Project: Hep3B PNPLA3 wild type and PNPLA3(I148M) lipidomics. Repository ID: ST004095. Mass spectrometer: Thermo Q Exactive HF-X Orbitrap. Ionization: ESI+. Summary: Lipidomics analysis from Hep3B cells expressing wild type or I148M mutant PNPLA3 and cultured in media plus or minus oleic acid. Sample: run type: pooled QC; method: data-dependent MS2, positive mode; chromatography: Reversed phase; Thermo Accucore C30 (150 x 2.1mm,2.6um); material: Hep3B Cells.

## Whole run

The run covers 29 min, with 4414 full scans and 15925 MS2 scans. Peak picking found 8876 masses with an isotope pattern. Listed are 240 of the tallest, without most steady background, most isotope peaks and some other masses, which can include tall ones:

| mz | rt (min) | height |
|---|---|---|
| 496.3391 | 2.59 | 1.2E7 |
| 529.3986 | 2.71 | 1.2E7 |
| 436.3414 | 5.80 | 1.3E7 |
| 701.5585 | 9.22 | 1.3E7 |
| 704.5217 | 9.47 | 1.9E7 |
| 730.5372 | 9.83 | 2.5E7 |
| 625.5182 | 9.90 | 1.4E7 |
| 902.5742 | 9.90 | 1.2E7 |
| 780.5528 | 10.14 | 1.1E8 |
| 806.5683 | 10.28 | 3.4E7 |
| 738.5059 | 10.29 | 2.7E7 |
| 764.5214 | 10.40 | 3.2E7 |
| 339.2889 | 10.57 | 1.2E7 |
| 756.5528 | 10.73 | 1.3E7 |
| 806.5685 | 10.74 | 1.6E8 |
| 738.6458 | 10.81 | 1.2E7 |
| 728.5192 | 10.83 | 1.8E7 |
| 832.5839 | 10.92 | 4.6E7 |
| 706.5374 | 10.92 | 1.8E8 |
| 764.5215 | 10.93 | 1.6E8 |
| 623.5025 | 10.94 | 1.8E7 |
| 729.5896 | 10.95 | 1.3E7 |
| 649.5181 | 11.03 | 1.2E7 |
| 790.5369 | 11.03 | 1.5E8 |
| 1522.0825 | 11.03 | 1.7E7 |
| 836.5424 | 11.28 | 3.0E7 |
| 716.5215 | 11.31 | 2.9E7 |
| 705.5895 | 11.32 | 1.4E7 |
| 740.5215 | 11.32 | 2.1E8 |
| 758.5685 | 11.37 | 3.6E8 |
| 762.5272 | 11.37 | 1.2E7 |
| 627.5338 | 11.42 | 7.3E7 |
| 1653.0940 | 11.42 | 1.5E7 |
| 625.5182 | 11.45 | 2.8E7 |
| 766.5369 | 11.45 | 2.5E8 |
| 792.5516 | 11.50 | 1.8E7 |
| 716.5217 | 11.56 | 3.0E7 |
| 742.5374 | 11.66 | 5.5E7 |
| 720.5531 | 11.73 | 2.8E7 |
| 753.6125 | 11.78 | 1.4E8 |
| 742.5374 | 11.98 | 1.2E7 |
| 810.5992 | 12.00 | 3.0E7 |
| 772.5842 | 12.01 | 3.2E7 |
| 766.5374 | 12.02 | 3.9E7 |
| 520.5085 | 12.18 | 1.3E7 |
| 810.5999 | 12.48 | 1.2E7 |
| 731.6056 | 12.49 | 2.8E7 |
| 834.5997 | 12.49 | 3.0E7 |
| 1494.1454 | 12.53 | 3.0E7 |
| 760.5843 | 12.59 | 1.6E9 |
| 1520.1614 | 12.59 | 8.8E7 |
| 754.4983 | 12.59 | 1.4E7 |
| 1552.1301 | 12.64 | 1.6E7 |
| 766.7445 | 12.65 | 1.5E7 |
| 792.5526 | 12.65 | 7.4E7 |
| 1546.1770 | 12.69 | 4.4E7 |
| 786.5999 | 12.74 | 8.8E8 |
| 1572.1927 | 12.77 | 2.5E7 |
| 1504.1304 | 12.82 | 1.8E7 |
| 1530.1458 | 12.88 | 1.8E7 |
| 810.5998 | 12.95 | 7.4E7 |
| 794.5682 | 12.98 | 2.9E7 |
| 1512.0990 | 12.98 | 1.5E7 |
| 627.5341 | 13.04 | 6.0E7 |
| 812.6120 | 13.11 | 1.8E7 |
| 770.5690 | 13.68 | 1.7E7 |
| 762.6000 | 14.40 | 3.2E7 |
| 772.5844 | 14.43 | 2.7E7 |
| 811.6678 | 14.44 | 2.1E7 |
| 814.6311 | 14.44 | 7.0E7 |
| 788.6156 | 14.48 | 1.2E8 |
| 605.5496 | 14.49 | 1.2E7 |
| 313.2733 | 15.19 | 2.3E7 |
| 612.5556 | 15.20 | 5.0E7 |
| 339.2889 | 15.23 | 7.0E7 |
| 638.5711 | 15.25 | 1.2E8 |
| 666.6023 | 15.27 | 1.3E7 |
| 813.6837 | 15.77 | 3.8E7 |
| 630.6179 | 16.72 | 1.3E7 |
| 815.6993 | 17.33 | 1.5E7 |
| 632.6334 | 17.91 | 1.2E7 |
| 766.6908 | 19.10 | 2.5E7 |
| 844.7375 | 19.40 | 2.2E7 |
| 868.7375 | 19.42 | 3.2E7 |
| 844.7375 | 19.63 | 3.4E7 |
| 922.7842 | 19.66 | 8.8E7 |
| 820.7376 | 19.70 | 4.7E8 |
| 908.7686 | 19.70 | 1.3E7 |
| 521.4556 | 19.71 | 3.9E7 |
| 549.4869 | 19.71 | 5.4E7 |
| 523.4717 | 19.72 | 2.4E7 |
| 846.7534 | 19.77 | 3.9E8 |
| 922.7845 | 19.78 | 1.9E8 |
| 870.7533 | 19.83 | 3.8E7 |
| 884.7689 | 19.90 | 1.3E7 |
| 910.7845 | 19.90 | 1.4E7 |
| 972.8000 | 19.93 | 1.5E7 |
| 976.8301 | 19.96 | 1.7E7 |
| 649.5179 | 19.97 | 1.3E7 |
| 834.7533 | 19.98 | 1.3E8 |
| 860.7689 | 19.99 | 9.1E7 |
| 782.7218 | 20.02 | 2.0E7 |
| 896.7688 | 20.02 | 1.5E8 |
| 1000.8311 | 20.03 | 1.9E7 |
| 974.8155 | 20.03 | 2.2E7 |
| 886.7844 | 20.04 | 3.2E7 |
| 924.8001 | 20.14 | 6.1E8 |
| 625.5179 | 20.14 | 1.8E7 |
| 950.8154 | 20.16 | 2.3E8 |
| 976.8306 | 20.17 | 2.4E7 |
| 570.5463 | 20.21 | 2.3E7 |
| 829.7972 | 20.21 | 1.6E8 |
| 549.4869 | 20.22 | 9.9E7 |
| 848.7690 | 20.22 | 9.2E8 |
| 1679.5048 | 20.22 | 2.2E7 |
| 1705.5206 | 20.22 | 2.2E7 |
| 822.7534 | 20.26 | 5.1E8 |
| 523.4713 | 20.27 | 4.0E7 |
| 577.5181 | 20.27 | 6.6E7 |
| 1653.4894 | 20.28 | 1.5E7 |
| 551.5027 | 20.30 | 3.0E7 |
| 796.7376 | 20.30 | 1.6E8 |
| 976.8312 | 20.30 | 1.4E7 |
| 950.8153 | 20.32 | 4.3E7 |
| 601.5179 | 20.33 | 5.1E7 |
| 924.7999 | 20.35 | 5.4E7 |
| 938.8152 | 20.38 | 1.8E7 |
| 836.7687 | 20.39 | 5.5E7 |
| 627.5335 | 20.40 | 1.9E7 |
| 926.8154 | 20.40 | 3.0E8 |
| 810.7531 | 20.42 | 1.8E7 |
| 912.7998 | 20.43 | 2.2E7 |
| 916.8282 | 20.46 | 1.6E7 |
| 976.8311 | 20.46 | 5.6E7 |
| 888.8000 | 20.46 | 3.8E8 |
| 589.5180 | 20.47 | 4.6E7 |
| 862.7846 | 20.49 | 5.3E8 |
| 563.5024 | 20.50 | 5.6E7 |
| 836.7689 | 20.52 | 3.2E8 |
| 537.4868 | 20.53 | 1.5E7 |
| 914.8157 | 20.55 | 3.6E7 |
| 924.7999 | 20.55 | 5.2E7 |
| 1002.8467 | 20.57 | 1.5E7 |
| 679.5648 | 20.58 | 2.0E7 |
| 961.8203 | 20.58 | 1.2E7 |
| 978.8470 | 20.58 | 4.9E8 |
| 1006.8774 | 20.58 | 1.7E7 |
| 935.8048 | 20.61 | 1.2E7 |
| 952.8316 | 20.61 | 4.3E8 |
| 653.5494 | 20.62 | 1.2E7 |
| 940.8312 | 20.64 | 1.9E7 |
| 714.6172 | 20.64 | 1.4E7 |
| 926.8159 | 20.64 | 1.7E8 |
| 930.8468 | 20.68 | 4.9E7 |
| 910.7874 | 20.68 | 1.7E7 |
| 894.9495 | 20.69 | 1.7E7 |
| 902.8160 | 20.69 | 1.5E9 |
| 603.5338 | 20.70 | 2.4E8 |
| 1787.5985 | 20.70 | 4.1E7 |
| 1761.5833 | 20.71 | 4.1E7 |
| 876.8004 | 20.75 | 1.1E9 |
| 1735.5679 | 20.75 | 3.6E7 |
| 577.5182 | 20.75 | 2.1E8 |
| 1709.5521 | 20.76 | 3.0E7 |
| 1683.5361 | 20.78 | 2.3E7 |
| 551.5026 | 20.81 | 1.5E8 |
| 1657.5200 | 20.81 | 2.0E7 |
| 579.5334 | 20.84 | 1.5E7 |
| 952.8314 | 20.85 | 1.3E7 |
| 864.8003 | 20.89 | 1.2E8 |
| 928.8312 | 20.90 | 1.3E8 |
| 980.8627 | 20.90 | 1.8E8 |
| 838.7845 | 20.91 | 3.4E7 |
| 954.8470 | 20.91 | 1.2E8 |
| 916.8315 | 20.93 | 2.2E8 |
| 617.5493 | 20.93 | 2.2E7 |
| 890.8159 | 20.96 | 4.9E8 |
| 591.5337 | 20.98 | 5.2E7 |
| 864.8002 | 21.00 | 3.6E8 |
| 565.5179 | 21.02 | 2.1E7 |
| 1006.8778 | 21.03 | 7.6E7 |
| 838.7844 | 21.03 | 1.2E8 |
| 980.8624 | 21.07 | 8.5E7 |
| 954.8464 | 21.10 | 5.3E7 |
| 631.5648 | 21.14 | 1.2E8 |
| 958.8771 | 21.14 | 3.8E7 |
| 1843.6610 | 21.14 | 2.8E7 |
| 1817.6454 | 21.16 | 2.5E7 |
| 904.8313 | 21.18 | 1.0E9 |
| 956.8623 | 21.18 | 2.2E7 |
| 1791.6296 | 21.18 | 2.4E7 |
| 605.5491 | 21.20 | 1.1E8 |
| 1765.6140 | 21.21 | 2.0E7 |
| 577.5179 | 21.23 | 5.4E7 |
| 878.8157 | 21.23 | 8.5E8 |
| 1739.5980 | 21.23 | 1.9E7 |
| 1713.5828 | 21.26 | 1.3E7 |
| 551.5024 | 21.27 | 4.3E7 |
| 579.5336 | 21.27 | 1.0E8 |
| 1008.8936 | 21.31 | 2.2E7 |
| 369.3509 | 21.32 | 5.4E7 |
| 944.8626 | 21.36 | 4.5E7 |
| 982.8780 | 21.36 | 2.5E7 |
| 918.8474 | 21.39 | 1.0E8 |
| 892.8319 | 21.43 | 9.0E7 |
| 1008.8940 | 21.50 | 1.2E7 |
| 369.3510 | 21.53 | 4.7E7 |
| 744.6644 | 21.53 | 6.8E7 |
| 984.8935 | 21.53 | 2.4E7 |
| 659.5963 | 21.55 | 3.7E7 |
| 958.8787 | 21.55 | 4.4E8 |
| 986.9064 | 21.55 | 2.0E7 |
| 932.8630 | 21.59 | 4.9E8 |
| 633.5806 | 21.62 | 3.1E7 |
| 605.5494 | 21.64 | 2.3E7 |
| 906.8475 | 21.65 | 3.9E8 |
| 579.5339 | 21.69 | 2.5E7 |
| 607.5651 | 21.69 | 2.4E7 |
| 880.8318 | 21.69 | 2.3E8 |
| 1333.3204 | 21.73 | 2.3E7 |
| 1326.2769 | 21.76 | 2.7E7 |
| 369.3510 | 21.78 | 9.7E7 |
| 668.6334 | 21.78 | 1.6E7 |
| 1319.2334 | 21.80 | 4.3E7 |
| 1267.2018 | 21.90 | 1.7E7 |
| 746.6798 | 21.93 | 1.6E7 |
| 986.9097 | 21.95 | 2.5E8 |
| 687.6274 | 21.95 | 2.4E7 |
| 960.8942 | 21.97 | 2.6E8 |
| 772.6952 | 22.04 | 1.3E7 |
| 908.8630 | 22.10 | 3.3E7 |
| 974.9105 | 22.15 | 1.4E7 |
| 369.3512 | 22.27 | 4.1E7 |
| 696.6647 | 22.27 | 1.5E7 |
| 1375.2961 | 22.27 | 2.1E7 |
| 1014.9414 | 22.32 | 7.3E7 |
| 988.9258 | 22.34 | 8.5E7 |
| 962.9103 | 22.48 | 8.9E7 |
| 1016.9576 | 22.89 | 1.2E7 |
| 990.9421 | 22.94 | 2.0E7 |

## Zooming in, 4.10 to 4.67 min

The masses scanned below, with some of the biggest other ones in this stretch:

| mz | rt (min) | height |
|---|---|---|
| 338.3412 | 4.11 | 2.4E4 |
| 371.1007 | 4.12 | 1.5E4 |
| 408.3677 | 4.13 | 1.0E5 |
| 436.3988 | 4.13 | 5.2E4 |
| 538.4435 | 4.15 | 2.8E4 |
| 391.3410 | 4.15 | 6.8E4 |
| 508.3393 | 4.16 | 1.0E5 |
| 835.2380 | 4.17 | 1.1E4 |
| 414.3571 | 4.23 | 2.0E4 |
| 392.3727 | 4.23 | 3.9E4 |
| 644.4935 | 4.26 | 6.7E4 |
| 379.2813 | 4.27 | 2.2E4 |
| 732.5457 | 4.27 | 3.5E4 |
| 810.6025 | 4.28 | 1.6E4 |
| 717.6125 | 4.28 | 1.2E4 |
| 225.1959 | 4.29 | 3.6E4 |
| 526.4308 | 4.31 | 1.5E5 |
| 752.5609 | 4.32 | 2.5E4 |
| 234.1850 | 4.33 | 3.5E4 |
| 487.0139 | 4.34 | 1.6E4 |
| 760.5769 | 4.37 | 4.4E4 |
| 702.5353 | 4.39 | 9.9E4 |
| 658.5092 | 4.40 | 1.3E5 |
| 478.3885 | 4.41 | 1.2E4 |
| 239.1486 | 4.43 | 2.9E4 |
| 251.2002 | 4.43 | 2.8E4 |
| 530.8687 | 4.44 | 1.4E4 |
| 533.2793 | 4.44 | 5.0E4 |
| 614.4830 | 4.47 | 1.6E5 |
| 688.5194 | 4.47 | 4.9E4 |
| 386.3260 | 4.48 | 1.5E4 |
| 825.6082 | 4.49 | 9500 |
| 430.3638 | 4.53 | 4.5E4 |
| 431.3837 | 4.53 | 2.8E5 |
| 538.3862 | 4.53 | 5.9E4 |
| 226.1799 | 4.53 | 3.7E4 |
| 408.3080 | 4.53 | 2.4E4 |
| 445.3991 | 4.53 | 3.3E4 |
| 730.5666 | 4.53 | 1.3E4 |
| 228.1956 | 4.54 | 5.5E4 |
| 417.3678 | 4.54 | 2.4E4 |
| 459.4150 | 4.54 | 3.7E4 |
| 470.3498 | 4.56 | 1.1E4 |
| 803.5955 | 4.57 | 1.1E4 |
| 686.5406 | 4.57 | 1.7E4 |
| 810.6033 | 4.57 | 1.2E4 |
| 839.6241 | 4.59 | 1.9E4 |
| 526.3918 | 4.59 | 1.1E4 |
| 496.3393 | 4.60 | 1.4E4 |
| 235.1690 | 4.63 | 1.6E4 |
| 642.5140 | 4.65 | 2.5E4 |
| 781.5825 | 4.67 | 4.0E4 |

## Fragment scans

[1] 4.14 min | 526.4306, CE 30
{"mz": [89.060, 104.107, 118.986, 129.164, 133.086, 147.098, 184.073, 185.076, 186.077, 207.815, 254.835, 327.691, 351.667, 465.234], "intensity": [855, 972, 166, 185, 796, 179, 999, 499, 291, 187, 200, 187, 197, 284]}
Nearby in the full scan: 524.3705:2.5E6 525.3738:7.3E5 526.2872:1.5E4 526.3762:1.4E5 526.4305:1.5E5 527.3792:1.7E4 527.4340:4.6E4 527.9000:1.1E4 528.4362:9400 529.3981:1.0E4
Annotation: Unknown. The spectrum may be mixed.

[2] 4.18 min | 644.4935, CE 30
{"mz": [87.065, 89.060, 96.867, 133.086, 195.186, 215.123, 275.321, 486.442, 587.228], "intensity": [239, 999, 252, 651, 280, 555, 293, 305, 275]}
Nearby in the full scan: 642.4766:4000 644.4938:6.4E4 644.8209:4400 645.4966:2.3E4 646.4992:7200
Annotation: Ion formula probably C32H70NO11+. Some main peaks are unassigned, so the spectrum may be mixed.

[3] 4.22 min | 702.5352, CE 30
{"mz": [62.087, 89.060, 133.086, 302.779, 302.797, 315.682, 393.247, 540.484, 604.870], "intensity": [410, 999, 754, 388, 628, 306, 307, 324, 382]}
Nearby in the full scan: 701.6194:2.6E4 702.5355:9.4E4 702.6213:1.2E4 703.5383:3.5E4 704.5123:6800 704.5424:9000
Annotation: Ion formula probably C35H76NO12+. Some main peaks are unassigned, so the spectrum may be mixed.

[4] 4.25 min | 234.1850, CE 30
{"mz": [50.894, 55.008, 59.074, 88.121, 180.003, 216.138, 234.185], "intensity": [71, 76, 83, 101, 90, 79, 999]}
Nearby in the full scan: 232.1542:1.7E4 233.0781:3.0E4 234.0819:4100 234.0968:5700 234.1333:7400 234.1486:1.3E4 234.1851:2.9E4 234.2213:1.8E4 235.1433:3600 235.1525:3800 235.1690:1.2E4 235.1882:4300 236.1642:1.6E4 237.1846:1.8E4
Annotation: Ion formula probably C15H24NO+. The spectrum may be mixed.

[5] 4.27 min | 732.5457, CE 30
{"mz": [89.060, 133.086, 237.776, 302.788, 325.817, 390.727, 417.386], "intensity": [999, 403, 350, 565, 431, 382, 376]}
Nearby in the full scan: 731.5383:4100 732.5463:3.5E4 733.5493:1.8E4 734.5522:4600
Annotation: Ion formula probably C36H78NO13+.

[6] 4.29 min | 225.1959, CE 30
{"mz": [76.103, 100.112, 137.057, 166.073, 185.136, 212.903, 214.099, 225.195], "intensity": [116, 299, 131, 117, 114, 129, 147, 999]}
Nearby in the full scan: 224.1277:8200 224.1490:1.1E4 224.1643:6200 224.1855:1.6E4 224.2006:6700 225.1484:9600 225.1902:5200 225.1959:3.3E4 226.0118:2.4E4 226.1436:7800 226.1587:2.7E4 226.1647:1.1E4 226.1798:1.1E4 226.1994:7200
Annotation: Ion formula probably C13H25N2O+.

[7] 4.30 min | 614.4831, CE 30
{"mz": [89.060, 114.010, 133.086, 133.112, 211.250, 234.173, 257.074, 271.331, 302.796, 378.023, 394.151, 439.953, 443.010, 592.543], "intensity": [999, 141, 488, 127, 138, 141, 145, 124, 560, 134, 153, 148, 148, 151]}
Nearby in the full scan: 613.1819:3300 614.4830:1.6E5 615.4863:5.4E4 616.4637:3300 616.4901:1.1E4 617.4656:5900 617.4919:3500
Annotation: Ion formula probably C31H68NO10+. Some main peaks are unassigned, so the spectrum may be mixed.

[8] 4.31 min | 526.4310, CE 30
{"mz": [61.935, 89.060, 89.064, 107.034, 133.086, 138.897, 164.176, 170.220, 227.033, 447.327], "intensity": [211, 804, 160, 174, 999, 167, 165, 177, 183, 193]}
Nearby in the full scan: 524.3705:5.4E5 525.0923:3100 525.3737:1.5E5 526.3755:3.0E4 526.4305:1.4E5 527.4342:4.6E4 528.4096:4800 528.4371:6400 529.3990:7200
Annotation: Ion formula probably C27H60NO8+. The call may need more than this one scan.
Fragment ions:
  107.034 C3H7O4+
Chance of each structure for C27H56O8 [M+NH4]+:
  CCCCCCCCCCCCCOCCOCCOCCOCCOCCOCCOCCO: 13%
  CC(C)CCCCCCCCCCOCCOCCOCCOCCOCCOCCOCCO: 10%
  something else: 77%

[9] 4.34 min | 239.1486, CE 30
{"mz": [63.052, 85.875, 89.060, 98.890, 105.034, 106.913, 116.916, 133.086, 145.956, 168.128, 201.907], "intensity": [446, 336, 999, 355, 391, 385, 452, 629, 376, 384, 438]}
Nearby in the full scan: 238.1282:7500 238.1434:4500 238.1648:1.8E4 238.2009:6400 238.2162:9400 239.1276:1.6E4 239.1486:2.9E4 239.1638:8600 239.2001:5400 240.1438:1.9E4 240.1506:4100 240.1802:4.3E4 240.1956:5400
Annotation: Ion formula probably C10H23O6+. A better scan would help confirm this. Some main peaks are unassigned, so the spectrum may be mixed. The spectrum may be mixed.

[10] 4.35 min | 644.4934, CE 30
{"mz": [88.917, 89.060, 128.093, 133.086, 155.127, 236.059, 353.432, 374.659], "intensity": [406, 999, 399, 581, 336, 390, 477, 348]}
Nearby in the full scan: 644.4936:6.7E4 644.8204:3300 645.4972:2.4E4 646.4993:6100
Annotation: Ion formula probably C32H70NO11+.

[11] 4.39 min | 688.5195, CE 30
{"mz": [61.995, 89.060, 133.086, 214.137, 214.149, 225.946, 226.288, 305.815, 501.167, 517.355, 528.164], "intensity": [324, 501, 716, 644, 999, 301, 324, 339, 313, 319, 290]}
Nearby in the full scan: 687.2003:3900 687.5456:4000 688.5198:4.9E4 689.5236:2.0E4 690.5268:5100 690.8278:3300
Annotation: Ion formula probably C34H74NO12+. Some main peaks are unassigned, so the spectrum may be mixed.

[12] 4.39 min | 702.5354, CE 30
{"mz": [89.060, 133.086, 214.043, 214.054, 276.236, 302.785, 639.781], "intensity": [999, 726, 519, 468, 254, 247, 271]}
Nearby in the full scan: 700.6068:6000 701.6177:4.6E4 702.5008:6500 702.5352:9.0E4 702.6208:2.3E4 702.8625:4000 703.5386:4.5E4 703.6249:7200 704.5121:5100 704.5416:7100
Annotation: Ion formula probably C35H76NO12+.

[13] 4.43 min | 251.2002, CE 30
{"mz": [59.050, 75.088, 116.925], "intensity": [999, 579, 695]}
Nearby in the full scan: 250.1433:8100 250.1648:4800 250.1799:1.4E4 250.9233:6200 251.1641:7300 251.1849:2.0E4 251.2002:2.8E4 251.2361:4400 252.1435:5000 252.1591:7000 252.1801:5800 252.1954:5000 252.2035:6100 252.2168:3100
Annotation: Ion formula probably C16H27O2+. The spectrum may be mixed.

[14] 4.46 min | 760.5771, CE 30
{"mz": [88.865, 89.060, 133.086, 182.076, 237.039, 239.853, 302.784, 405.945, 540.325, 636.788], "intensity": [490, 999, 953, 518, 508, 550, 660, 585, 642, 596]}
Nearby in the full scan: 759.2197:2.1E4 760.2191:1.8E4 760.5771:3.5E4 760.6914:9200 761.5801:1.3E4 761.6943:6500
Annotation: Ion formula probably C38H82NO13+. Some main peaks are unassigned, so the spectrum may be mixed.

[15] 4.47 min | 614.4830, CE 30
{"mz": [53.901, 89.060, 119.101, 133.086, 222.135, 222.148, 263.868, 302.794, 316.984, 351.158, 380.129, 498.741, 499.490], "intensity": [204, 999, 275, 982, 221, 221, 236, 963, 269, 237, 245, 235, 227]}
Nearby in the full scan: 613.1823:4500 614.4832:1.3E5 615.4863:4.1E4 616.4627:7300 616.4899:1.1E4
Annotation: Ion formula probably C31H68NO10+. Some main peaks are unassigned, so the spectrum may be mixed.

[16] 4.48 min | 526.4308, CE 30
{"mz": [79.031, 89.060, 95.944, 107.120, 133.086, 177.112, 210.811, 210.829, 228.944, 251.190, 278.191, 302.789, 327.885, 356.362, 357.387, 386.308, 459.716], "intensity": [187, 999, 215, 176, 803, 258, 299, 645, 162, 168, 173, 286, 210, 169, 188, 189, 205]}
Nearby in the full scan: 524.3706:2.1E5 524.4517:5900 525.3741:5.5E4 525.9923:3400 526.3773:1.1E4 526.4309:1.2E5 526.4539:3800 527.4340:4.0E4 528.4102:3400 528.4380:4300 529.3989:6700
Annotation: Ion formula probably C27H60NO8+. The call may need more than this one scan.

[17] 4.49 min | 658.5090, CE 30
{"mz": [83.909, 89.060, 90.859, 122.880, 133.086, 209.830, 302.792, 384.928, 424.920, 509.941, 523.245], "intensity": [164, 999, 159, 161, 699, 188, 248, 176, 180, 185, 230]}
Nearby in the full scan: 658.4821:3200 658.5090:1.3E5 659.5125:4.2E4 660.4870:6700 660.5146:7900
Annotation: Ion formula probably C33H72NO11+.
Fragment ions:
  133.086 C6H13O3+
  89.060 C4H9O2+
Chance of each structure for C33H68O11 [M+NH4]+:
  C13-Alcohol-10-ethoxylate, CCCCCCCCCCCCCOCCOCCOCCOCCOCCOCCOCCOCCOCCOCCO: 16%
  something else: 84%

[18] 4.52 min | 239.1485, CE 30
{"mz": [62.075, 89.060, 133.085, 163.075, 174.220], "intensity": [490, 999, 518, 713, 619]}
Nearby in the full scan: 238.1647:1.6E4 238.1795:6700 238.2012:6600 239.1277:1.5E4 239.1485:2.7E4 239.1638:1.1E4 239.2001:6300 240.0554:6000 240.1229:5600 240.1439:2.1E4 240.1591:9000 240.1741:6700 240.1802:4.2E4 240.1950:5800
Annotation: C10H23O6+; most likely C10H22O6 as [M+H]+. No structure assigned. Some main peaks are unassigned, so the spectrum may be mixed. The spectrum may be mixed.

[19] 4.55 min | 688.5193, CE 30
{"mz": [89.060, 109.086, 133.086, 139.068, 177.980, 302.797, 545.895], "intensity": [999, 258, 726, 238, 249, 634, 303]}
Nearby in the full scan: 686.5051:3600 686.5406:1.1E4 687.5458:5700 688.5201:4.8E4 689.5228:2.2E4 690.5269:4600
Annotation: Ion formula probably C34H74NO12+.
Fragment ions:
  133.086 C6H13O3+
  89.060 C4H9O2+
Chance of each structure for C34H70O12 [M+NH4]+:
  CCCCCCCCCCCCOCCOCCOCCOCCOCCOCCOCCOCCOCCOCCOCCO: 16%
  something else: 84%

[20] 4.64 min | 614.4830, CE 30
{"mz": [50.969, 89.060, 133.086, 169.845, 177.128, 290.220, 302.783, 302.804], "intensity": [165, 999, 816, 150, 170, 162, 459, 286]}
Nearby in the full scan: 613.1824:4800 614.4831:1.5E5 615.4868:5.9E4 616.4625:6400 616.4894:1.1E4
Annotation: Ion formula probably C31H68NO10+.
Fragment ions:
  177.128 C12H17O+
  133.086 C6H13O3+
  89.060 C4H9O2+
Chance of each structure for C31H64O10 [M+NH4]+:
  CCCCCCCCCCCCCOCCOCCOCCOCCOCCOCCOCCOCCOCCO: 22%
  something else: 78%

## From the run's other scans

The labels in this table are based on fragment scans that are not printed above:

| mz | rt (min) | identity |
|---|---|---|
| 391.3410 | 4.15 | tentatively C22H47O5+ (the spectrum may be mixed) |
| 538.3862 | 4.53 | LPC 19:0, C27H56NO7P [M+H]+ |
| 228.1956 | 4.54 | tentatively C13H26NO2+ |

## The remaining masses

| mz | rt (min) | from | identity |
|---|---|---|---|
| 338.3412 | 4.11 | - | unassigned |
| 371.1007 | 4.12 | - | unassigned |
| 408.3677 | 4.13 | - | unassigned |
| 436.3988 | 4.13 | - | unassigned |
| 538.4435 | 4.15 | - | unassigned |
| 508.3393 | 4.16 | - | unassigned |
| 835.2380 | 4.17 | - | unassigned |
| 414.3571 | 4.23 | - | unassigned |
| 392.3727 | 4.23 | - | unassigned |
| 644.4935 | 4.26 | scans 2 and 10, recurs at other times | tentatively C32H70NO11+ (the spectrum may be mixed) (perhaps background, or a peak's tail) |
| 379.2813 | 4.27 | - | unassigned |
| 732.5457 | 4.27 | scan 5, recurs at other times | tentatively C36H78NO13+ (perhaps background, or a peak's tail) |
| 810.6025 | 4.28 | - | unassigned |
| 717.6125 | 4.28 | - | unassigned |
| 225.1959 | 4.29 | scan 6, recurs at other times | tentatively C13H25N2O+ (perhaps background, or a peak's tail) |
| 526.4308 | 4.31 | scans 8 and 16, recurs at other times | tentatively C27H60NO8+ (perhaps background, or a peak's tail) |
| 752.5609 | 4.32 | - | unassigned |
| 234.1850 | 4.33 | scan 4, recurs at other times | tentatively C15H24NO+ (the spectrum may be mixed) (perhaps background, or a peak's tail) |
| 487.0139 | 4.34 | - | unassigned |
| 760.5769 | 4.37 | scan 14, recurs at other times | tentatively C38H82NO13+ (the spectrum may be mixed) (perhaps background, or a peak's tail) |
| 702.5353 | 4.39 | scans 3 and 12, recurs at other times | tentatively C35H76NO12+ (the spectrum may be mixed) (perhaps background, or a peak's tail) |
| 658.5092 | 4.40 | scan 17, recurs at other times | tentatively C33H72NO11+ (perhaps background, or a peak's tail) |
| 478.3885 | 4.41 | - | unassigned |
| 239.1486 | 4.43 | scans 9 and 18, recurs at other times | probably C10H22O6 [M+H]+ (the spectrum may be mixed) (perhaps background, or a peak's tail) |
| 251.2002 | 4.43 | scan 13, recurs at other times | tentatively C16H27O2+ (the spectrum may be mixed) (perhaps background, or a peak's tail) |
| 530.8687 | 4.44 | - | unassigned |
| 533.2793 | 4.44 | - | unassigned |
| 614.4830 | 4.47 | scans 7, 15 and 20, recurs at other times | tentatively C31H68NO10+ (the spectrum may be mixed) (perhaps background, or a peak's tail) |
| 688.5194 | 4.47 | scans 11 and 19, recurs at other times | tentatively C34H74NO12+ (the spectrum may be mixed) (perhaps background, or a peak's tail) |
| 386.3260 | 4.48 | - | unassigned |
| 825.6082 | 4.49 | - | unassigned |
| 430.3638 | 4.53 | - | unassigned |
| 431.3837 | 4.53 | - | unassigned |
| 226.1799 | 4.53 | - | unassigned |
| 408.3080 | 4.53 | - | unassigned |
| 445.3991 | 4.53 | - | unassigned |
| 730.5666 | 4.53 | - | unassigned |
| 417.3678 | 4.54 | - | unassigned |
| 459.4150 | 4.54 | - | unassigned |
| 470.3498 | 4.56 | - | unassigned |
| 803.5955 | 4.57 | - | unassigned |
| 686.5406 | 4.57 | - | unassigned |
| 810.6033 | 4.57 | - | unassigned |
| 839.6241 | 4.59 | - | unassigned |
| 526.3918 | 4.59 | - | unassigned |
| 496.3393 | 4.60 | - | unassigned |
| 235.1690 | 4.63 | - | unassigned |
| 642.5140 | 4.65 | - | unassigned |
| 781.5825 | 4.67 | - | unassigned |